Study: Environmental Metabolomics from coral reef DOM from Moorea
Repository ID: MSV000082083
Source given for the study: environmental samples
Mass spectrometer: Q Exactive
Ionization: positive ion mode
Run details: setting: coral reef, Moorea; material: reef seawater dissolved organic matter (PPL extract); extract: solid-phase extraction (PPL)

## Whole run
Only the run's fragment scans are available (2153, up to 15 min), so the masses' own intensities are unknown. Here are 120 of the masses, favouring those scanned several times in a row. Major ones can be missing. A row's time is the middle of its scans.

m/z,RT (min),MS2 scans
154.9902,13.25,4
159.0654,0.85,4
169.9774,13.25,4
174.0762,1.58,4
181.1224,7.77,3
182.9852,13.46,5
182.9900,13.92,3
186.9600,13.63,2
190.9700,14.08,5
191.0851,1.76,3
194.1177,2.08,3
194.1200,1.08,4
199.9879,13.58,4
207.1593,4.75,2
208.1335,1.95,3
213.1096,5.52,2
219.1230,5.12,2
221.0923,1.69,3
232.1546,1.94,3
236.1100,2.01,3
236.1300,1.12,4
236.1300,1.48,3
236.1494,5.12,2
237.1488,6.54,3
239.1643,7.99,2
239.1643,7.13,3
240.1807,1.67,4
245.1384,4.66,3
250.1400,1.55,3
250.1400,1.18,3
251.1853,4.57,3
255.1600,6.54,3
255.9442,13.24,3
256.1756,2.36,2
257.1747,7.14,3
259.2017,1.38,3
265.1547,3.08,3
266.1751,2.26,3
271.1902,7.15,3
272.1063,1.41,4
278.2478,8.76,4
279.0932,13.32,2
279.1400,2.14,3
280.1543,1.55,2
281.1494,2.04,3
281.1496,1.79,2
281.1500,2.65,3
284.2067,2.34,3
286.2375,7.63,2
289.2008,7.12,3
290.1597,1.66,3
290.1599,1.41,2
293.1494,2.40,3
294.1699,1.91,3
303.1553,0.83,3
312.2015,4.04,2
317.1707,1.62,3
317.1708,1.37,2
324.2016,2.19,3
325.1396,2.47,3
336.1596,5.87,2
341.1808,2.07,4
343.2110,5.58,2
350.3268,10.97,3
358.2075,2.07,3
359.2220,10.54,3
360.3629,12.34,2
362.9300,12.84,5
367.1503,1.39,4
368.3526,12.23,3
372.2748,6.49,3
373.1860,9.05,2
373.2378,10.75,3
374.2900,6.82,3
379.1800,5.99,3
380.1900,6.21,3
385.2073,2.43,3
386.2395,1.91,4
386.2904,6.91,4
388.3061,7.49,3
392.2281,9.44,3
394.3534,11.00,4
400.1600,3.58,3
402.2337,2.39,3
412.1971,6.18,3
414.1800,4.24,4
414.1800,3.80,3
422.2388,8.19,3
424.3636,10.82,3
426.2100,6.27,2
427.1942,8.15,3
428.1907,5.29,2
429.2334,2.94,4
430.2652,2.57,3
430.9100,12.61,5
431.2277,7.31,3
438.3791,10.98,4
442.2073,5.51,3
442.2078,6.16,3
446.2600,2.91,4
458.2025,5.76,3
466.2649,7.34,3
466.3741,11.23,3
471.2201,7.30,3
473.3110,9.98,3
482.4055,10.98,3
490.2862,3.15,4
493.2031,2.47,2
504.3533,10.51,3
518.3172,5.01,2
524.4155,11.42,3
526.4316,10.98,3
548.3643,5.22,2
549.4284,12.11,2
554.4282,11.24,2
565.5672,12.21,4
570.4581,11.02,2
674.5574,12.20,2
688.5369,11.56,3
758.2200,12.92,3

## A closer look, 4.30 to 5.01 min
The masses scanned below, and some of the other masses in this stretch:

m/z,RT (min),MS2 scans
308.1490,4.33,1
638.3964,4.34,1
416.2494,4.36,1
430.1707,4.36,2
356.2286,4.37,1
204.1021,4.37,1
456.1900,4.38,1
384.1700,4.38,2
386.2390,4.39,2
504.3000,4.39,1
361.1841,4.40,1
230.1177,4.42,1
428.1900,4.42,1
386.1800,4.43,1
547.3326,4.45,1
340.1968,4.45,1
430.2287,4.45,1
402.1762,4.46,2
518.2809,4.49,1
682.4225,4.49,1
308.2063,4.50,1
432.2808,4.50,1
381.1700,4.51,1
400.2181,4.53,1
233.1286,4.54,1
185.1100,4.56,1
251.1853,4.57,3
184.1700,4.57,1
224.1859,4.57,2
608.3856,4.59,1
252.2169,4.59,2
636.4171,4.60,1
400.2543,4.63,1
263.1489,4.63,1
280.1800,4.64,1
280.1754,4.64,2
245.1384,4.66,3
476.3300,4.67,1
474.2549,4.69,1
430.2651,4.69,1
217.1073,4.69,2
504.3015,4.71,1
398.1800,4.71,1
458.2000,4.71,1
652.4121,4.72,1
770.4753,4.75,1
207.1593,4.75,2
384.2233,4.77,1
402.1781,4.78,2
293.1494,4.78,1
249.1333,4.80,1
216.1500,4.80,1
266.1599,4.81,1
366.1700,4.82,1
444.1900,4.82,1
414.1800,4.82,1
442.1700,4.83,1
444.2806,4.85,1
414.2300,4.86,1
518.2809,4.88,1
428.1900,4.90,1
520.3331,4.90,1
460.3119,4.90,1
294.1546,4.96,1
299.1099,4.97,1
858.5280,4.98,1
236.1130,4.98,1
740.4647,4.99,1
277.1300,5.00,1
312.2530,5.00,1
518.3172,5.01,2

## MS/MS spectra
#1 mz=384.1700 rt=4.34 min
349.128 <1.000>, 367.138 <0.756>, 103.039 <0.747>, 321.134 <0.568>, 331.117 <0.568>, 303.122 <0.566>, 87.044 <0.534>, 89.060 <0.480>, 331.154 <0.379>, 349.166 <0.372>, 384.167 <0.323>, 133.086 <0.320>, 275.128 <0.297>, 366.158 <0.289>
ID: Small ions: 133.086 C6H13O3+, 103.039 C4H7O3+, 89.060 C4H9O2+, 87.044 C4H7O2+. Commonly read as 133.086 (polyethylene glycol unit), 89.060 (polyethylene glycol unit), though other structures fit. No formula scored well. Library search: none.

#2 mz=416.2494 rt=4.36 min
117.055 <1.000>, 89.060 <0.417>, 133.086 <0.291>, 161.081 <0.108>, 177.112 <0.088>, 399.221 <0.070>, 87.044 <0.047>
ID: Tentatively COC(=O)COCCOCCOCCOCCOCCOCCOCCO or a related isomer (C17H34O10, [M+NH4]+). Confidence 0.52.
Assigned peaks:
87.044 = C4H7O2+
89.060 = C4H9O2+
117.055 = C5H9O3+
133.086 = C6H13O3+
161.081 = C7H13O4+
177.112 = C8H17O4+
Possible structures for C17H34O10 [M+NH4]+ (probability):
COC(=O)COCCOCCOCCOCCOCCOCCOCCO (0.38)
not listed (0.62)

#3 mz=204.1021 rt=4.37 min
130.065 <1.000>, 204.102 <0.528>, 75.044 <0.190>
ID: The ion is C12H14NO2+. Confidence 0.99.
Assigned peaks:
75.044 = C3H7O2+ (loss of C9H7N)
130.065 = C9H8N+ (loss of C3H6O2)
204.102 = precursor

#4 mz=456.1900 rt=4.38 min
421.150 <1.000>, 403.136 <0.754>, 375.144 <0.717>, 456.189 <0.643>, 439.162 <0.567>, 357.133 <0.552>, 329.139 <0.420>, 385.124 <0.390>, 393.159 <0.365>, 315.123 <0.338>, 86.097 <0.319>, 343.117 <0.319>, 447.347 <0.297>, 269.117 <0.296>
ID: Small ions: 86.097 C5H12N+. Commonly read as 86.097 (leucine or isoleucine immonium), though other structures fit. No formula scored well. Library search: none.

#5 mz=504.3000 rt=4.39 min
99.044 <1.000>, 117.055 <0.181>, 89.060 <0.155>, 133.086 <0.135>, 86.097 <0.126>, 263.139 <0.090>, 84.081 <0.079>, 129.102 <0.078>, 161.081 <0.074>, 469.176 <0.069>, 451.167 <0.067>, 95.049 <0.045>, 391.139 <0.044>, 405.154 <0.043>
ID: Tentative composition C21H46NO12+. A better scan would help confirm this. Confidence 0.68.
Assigned peaks:
89.060 = C4H9O2+
95.049 = C6H7O+
99.044 = C5H7O2+
117.055 = C5H9O3+
133.086 = C6H13O3+
161.081 = C7H13O4+
Possible structures for C21H42O12 [M+NH4]+ (probability):
O=C(O)CCOCCOCCOCCOCCOCCOCCOCCOCCOCCO (0.17)
O=C(CCOCCOCCOCCOCCOCCOCCOCCOCCO)OCCO (in silico) (0.04)
not listed (0.79)

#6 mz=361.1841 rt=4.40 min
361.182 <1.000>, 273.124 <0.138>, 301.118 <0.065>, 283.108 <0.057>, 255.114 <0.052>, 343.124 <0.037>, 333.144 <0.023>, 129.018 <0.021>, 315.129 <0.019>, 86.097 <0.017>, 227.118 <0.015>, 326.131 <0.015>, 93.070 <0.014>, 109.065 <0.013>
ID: Small ions: 129.018 C5H5O4+, 109.065 C7H9O+, 93.070 C7H9+, 86.097 C5H12N+. No formula scored well. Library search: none.

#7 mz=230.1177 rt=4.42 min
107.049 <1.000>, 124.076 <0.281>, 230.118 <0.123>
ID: The ion is C14H16NO2+. Confidence 1.00.
Assigned peaks:
107.049 = C7H7O+ (loss of C7H9NO)
124.076 = C7H10NO+ (loss of C7H6O)
230.118 = precursor

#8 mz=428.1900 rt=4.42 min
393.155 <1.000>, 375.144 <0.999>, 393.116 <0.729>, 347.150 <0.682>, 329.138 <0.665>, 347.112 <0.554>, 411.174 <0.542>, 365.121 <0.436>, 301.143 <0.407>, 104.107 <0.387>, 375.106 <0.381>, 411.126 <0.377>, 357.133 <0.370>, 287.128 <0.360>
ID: Small ions: 104.107 C5H14NO+. Commonly read as 104.107 (choline), though other structures fit. No formula scored well. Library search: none.

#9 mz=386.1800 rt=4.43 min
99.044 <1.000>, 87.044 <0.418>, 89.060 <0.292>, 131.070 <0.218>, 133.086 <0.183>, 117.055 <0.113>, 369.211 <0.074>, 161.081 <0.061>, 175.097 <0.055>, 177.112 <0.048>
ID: Likely formula C18H24O8 ([M+NH4]+, ion C18H28NO8+). A better scan would help confirm this. Confidence 0.77.
Assigned peaks:
87.044 = C4H7O2+
89.060 = C4H9O2+
99.044 = C5H7O2+
117.055 = C5H9O3+
131.070 = C6H11O3+
133.086 = C6H13O3+
161.081 = C7H13O4+
175.097 = C8H15O4+
177.112 = C8H17O4+

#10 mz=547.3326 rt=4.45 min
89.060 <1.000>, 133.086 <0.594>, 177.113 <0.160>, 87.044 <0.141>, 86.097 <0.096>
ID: [M+H]+ of C24H50O13, probably dodecaethylene glycol, OCCOCCOCCOCCOCCOCCOCCOCCOCCOCCOCCOCCO. Confidence 0.83. Class: Organooxygen compounds.
Assigned peaks:
87.044 = C4H7O2+
89.060 = C4H9O2+
133.086 = C6H13O3+
177.113 = C8H17O4+
Possible structures for C24H50O13 [M+H]+ (probability):
dodecaethylene glycol, OCCOCCOCCOCCOCCOCCOCCOCCOCCOCCOCCOCCO (0.83)
not listed (0.17)

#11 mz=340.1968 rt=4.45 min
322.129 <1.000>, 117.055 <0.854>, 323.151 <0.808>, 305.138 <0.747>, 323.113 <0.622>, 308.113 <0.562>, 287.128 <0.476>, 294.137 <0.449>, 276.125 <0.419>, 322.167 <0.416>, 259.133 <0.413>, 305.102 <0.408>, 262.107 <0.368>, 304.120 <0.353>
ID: Tentative composition C14H30NO8+. A better scan would help confirm this. Much of the strong signal is not assigned to this ion.

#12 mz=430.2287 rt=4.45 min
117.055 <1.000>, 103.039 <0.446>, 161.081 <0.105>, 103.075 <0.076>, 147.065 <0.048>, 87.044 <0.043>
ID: [M+NH4]+ of C17H32O11, probably COC(=O)COCCOCCOCCOCCOCCOCCOCC(=O)O. Confidence 0.74.
Assigned peaks:
87.044 = C4H7O2+
103.039 = C4H7O3+
103.075 = C5H11O2+
117.055 = C5H9O3+
147.065 = C6H11O4+
161.081 = C7H13O4+
Possible structures for C17H32O11 [M+NH4]+ (probability):
COC(=O)COCCOCCOCCOCCOCCOCCOCC(=O)O (0.74)
not listed (0.26)

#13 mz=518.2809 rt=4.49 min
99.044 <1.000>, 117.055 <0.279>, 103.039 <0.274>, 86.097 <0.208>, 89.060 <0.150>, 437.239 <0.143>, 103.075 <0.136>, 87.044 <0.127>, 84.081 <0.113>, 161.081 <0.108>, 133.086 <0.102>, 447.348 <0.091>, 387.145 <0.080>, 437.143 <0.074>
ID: The ion is C21H44NO13+. Confidence 0.96.
Assigned peaks:
87.044 = C4H7O2+
89.060 = C4H9O2+
99.044 = C5H7O2+
103.039 = C4H7O3+
103.075 = C5H11O2+
117.055 = C5H9O3+
133.086 = C6H13O3+
161.081 = C7H13O4+
437.239 = C20H37O10+

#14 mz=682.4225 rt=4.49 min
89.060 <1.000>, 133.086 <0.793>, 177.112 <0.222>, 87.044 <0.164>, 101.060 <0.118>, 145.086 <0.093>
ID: Likely formula C29H60O16 ([M+NH4]+, ion C29H64NO16+). Confidence 0.79.
Assigned peaks:
87.044 = C4H7O2+
89.060 = C4H9O2+
101.060 = C5H9O2+
133.086 = C6H13O3+
145.086 = C7H13O3+
177.112 = C8H17O4+
Possible structures for C29H60O16 [M+NH4]+ (probability):
OCCOCCOCCOCCOCCOCCOCCOCC(O)COCCOCCOCCOCCOCCOCCO (in silico) (0.09)
COC(O)COCCOCCOCCOCCOCCOCCOCCOCCOCCOCCOCCOCCOCCO (0.05)
OCCOCCOCCOCCOCCOCCOCC(O)CC(O)COCCOCCOCCOCCOCCOCCO (in silico) (0.03)
not listed (0.83)

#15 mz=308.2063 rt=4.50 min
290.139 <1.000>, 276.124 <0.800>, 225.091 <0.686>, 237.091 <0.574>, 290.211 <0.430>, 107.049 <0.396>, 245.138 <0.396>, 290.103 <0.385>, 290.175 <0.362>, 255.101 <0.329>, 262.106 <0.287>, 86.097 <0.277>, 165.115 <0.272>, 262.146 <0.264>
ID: Small ions: 107.049 C7H7O+, 86.097 C5H12N+. Commonly read as 86.097 (leucine or isoleucine immonium), though other structures fit. No formula scored well. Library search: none.

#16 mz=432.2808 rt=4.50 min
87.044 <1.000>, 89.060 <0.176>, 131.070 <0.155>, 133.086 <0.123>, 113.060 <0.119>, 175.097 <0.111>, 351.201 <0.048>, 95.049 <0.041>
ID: [M+NH4]+ of C18H38O10, probably Nonaethylene glycol, OCCOCCOCCOCCOCCOCCOCCOCCOCCO. Confidence 0.79.
Assigned peaks:
87.044 = C4H7O2+
89.060 = C4H9O2+
95.049 = C6H7O+
113.060 = C6H9O2+
131.070 = C6H11O3+
133.086 = C6H13O3+
175.097 = C8H15O4+
351.201 = C16H31O8+
Possible structures for C18H38O10 [M+NH4]+ (probability):
Nonaethylene glycol, OCCOCCOCCOCCOCCOCCOCCOCCOCCO (0.79)
not listed (0.21)

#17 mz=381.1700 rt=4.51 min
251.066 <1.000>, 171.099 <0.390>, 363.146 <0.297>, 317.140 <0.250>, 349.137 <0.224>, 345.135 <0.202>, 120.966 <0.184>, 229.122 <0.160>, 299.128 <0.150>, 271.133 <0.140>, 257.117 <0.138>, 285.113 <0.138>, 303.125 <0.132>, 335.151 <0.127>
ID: Likely calcium adduct ion: CaC17H29N2O5+. Confidence 0.52.

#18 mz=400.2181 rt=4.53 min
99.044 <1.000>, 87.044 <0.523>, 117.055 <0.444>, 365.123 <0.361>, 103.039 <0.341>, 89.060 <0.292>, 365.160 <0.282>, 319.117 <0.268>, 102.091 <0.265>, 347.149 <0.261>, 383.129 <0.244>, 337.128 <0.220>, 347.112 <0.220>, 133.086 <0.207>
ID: The ion is C16H34NO10+. Confidence 0.97.
Assigned peaks:
87.044 = C4H7O2+
89.060 = C4H9O2+
99.044 = C5H7O2+
103.039 = C4H7O3+
117.055 = C5H9O3+
133.086 = C6H13O3+

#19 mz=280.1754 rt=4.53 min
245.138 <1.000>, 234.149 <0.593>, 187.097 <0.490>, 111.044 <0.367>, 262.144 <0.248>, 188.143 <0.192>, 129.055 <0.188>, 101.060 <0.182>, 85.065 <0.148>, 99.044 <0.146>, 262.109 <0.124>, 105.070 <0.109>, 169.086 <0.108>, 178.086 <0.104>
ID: Likely magnesium adduct ion: MgC14H26NO3+. Confidence 0.67.

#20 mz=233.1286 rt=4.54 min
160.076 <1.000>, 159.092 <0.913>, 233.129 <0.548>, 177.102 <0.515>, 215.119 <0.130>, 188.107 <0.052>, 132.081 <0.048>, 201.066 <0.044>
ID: Likely formula C13H16N2O2 ([M+H]+, ion C13H17N2O2+). Confidence 0.98.
Assigned peaks:
132.081 = C9H10N+ (loss of C4H7NO2)
159.092 = C10H11N2+ (loss of C3H6O2)
160.076 = C10H10NO+ (loss of C3H7NO)
177.102 = C10H13N2O+ (loss of C3H4O)
188.107 = C12H14NO+ (loss of CH3NO)
233.129 = precursor
Possible structures for C13H16N2O2 [M+H]+ (probability):
C3:0 Serotonin, CCC(=O)NCCc1c[nH]c2ccc(O)cc12 (in silico) (0.10)
not listed (0.90)

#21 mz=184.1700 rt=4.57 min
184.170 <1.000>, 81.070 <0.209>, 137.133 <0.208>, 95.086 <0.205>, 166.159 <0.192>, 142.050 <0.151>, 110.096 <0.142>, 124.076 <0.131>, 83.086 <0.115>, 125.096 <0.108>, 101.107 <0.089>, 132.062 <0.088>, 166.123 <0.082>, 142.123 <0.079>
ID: The ion is C11H22NO+. Confidence 0.99.
Assigned peaks:
81.070 = C6H9+ (loss of C5H13NO)
83.086 = C6H11+ (loss of C5H11NO)
95.086 = C7H11+ (loss of C4H11NO)
110.096 = C7H12N+ (loss of C4H10O)
125.096 = C8H13O+ (loss of C3H9N)
137.133 = C10H17+ (loss of CH5NO)
142.123 = C8H16NO+ (loss of C3H6)
166.159 = C11H20N+ (loss of H2O)
184.170 = precursor

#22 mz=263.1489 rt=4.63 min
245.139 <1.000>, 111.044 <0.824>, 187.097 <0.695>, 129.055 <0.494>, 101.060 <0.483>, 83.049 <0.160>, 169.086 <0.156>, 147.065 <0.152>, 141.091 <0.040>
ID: Likely formula C12H22O6 ([M+H]+, ion C12H23O6+). Confidence 0.99. Class: Fatty Acyls.
Assigned peaks:
83.049 = C5H7O+ (loss of C7H16O5)
101.060 = C5H9O2+ (loss of C7H14O4)
111.044 = C6H7O2+
129.055 = C6H9O3+ (loss of C6H14O3)
141.091 = C8H13O2+ (loss of C4H10O4)
147.065 = C6H11O4+ (loss of C6H12O2)
169.086 = C9H13O3+
187.097 = C9H15O4+ (loss of C3H8O2)
245.139 = C12H21O5+ (loss of H2O)

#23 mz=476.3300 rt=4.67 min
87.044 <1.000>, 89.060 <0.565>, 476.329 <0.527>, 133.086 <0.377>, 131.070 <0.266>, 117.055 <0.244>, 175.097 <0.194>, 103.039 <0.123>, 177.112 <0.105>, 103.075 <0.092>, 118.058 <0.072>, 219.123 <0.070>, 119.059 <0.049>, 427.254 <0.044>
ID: Small ions: 133.086 C6H13O3+, 131.070 C6H11O3+, 117.055 C5H9O3+, 103.075 C5H11O2+, 103.039 C4H7O3+, 89.060 C4H9O2+, 87.044 C4H7O2+. Commonly read as 133.086 (polyethylene glycol unit), 89.060 (polyethylene glycol unit), though other structures fit. No formula scored well. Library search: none.

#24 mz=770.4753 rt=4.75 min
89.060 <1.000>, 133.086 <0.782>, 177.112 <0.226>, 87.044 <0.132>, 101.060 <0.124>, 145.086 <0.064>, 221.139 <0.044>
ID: Likely formula C33H68O18 ([M+NH4]+, ion C33H72NO18+). Confidence 0.90.
Assigned peaks:
87.044 = C4H7O2+
89.060 = C4H9O2+
101.060 = C5H9O2+
133.086 = C6H13O3+
145.086 = C7H13O3+
177.112 = C8H17O4+
221.139 = C10H21O5+
Possible structures for C33H68O18 [M+NH4]+ (probability):
OCCOCCOCCOCCOCCOCC(COCCOCCOCCOCCOCCO)OCCOCCOCCOCCOCCO (0.13)
not listed (0.87)

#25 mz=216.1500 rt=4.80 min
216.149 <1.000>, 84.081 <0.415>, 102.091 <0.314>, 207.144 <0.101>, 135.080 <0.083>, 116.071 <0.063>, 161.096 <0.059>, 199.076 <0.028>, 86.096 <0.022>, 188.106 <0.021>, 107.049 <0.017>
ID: Small ions: 86.096 C5H12N+, 84.081 C5H10N+. Commonly read as 84.081 (lysine or pipecolate immonium), though other structures fit. No formula scored well. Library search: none.

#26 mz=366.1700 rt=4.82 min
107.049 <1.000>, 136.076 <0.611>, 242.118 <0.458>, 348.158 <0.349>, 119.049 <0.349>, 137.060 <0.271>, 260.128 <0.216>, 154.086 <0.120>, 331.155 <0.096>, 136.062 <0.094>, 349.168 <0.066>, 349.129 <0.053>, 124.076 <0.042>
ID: The ion is C22H24NO4+. Confidence 1.00.
Assigned peaks:
107.049 = C7H7O+
119.049 = C8H7O+
124.076 = C7H10NO+
136.076 = C8H10NO+
137.060 = C8H9O2+
154.086 = C8H12NO2+
242.118 = C15H16NO2+ (loss of C7H8O2)
260.128 = C15H18NO3+ (loss of C7H6O)

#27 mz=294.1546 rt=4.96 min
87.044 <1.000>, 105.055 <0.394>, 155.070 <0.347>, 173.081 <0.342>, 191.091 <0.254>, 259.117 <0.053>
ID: [M+NH4]+ of C12H20O7; best candidate, uncertain: 3R-[3R-(3R-Hydroxybutyryloxy)-butyryloxy)buteric acid, CC(O)CC(=O)OC(C)CC(=O)OC(C)CC(=O)O. Confidence 0.70.
Assigned peaks:
87.044 = C4H7O2+
105.055 = C4H9O3+ (loss of C8H15NO4)
155.070 = C8H11O3+
173.081 = C8H13O4+ (loss of C4H11NO3)
191.091 = C8H15O5+ (loss of C4H9NO2)
259.117 = C12H19O6+ (loss of H2O + NH3)
Possible structures for C12H20O7 [M+NH4]+ (probability):
3R-[3R-(3R-Hydroxybutyryloxy)-butyryloxy)buteric acid, CC(O)CC(=O)OC(C)CC(=O)OC(C)CC(=O)O (0.70)
not listed (0.30)

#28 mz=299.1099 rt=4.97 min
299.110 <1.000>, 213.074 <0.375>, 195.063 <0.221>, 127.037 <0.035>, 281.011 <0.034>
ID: Appears at about the same time as scan 27, and together they fit one molecule, C12H20O7, as [M+NH4]+ there and [M+Na]+ here. The ion is then C12H20NaO7+.
Assigned peaks:
127.037 = C4H8NaO3+ (loss of C8H12O4)
195.063 = C8H12NaO4+ (loss of C4H8O3)
213.074 = C8H14NaO5+ (loss of C4H6O2)
299.110 = precursor
Possible structures for C12H20O7 [M+Na]+ (probability):
3R-[3R-(3R-Hydroxybutyryloxy)-butyryloxy)buteric acid, CC(O)CC(=O)OC(C)CC(=O)OC(C)CC(=O)O (0.49)
not listed (0.51)

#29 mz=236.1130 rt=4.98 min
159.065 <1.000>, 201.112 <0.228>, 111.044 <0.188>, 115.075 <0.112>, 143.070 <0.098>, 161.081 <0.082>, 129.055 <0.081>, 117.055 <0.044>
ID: Likely formula C9H14O6 ([M+NH4]+, ion C9H18NO6+). Confidence 0.99.
Assigned peaks:
111.044 = C6H7O2+
115.075 = C6H11O2+ (loss of C3H7NO4)
117.055 = C5H9O3+ (loss of C4H9NO3)
129.055 = C6H9O3+ (loss of C3H9NO3)
143.070 = C7H11O3+ (loss of C2H7NO3)
159.065 = C7H11O4+ (loss of C2H7NO2)
161.081 = C7H13O4+ (loss of C2H5NO2)
Possible structures for C9H14O6 [M+NH4]+ (probability):
triacetin, CC(=O)OCC(COC(C)=O)OC(C)=O (0.24)
1,1-diacetyloxypropan-2-yl acetate, CC(=O)OC(C)C(OC(C)=O)OC(C)=O (0.09)
6-(acetyloxymethoxy)-6-oxohexanoic acid, CC(=O)OCOC(=O)CCCCC(=O)O (0.09)
3,3-diacetyloxypropyl acetate, CC(=O)OCCC(OC(C)=O)OC(C)=O (0.05)
not listed (0.53)

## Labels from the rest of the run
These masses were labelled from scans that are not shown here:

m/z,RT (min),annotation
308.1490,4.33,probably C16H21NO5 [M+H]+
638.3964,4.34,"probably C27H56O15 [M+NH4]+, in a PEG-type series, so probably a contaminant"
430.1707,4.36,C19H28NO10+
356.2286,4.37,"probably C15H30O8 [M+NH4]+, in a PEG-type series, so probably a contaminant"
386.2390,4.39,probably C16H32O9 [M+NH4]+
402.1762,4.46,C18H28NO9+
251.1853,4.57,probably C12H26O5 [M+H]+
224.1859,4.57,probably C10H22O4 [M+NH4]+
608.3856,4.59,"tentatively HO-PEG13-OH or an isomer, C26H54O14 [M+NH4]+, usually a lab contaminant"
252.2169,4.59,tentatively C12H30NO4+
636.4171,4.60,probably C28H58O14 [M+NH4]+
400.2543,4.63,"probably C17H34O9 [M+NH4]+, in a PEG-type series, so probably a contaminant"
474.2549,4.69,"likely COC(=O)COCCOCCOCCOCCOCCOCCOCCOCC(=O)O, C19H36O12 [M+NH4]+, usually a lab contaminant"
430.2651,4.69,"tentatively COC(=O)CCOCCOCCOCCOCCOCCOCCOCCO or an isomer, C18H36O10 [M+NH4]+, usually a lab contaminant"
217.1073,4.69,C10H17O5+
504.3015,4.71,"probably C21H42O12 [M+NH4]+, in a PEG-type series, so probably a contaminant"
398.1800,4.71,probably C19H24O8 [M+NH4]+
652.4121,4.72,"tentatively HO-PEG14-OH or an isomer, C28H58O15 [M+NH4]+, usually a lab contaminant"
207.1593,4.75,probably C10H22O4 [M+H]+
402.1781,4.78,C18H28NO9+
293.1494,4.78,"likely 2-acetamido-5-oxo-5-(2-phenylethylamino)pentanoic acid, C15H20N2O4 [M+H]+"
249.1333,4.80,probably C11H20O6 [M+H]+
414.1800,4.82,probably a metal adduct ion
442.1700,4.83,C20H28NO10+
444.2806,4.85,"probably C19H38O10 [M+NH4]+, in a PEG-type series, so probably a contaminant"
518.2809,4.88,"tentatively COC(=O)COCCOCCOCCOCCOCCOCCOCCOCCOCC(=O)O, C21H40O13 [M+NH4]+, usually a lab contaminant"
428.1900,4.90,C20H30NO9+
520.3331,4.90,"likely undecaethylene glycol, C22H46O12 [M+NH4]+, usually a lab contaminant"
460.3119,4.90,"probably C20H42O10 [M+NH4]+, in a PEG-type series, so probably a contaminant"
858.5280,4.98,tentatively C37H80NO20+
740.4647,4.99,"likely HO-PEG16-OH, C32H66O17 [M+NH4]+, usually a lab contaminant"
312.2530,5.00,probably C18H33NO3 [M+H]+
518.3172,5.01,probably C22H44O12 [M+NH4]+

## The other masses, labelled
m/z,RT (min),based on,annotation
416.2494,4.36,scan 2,"tentatively COC(=O)COCCOCCOCCOCCOCCOCCOCCO or an isomer, C17H34O10 [M+NH4]+, usually a lab contaminant"
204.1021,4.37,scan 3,C12H14NO2+
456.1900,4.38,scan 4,unlabelled
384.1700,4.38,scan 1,unlabelled
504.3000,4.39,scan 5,"tentatively C21H46NO12+, in a PEG-type series, so probably a contaminant"
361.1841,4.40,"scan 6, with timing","probably [M+Na]+ of the molecule that gives 356.2286 (C15H30O8), in a PEG-type series, so probably a contaminant"
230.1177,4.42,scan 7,C14H16NO2+
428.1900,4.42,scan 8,unlabelled
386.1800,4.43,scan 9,probably C18H24O8 [M+NH4]+
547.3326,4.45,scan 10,"likely dodecaethylene glycol, C24H50O13 [M+H]+, usually a lab contaminant"
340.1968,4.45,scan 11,tentatively C14H30NO8+ (the spectrum may be mixed)
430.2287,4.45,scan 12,"likely COC(=O)COCCOCCOCCOCCOCCOCCOCC(=O)O, C17H32O11 [M+NH4]+, usually a lab contaminant"
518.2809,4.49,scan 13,"C21H44NO13+, in a PEG-type series, so probably a contaminant"
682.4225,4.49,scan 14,"probably C29H60O16 [M+NH4]+, in a PEG-type series, so probably a contaminant"
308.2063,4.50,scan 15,unlabelled
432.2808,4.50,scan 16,"likely Nonaethylene glycol, C18H38O10 [M+NH4]+, usually a lab contaminant"
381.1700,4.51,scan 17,probably a calcium adduct ion
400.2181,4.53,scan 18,C16H34NO10+
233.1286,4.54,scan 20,probably C13H16N2O2 [M+H]+
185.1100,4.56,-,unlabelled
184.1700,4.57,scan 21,C11H22NO+
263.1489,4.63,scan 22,probably C12H22O6 [M+H]+
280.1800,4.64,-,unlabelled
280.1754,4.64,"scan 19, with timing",probably [M+NH4]+ of the molecule that gives 263.1489 (C12H22O6)
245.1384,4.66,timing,probably [M+H-H2O]+ of the molecule that gives 263.1489 (C12H22O6)
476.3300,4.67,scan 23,unlabelled
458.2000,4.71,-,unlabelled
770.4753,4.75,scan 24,probably C33H68O18 [M+NH4]+
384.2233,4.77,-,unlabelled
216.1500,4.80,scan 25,unlabelled
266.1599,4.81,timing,probably [M+NH4]+ of the molecule that gives 249.1333 (C11H20O6)
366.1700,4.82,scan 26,C22H24NO4+
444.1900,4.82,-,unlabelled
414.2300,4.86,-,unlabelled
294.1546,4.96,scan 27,"tentatively 3R-[3R-(3R-Hydroxybutyryloxy)-butyryloxy)buteric acid, C12H20O7 [M+NH4]+"
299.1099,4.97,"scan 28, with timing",probably [M+Na]+ of the molecule that gives 294.1546 (C12H20O7)
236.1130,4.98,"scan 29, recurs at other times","probably C9H14O6 [M+NH4]+ (perhaps background, or a peak's tail)"
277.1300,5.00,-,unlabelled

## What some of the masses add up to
- At 4.37 min, 2 masses probably come from one molecule, C15H30O8, in a PEG-type series, so probably a contaminant: 356.2286 [M+NH4]+ and 361.1841 [M+Na]+.
- At 4.63 min, 3 masses probably come from one molecule, C12H22O6: 263.1489 [M+H]+, 280.1754 [M+NH4]+ and 245.1384 [M+H-H2O]+.
- At 4.80 min, 2 masses probably come from one molecule, C11H20O6: 249.1333 [M+H]+ and 266.1599 [M+NH4]+.
- At 4.96 min, 2 masses probably come from one molecule, tentatively 3R-[3R-(3R-Hydroxybutyryloxy)-butyryloxy)buteric acid (C12H20O7): 294.1546 [M+NH4]+ and 299.1099 [M+Na]+.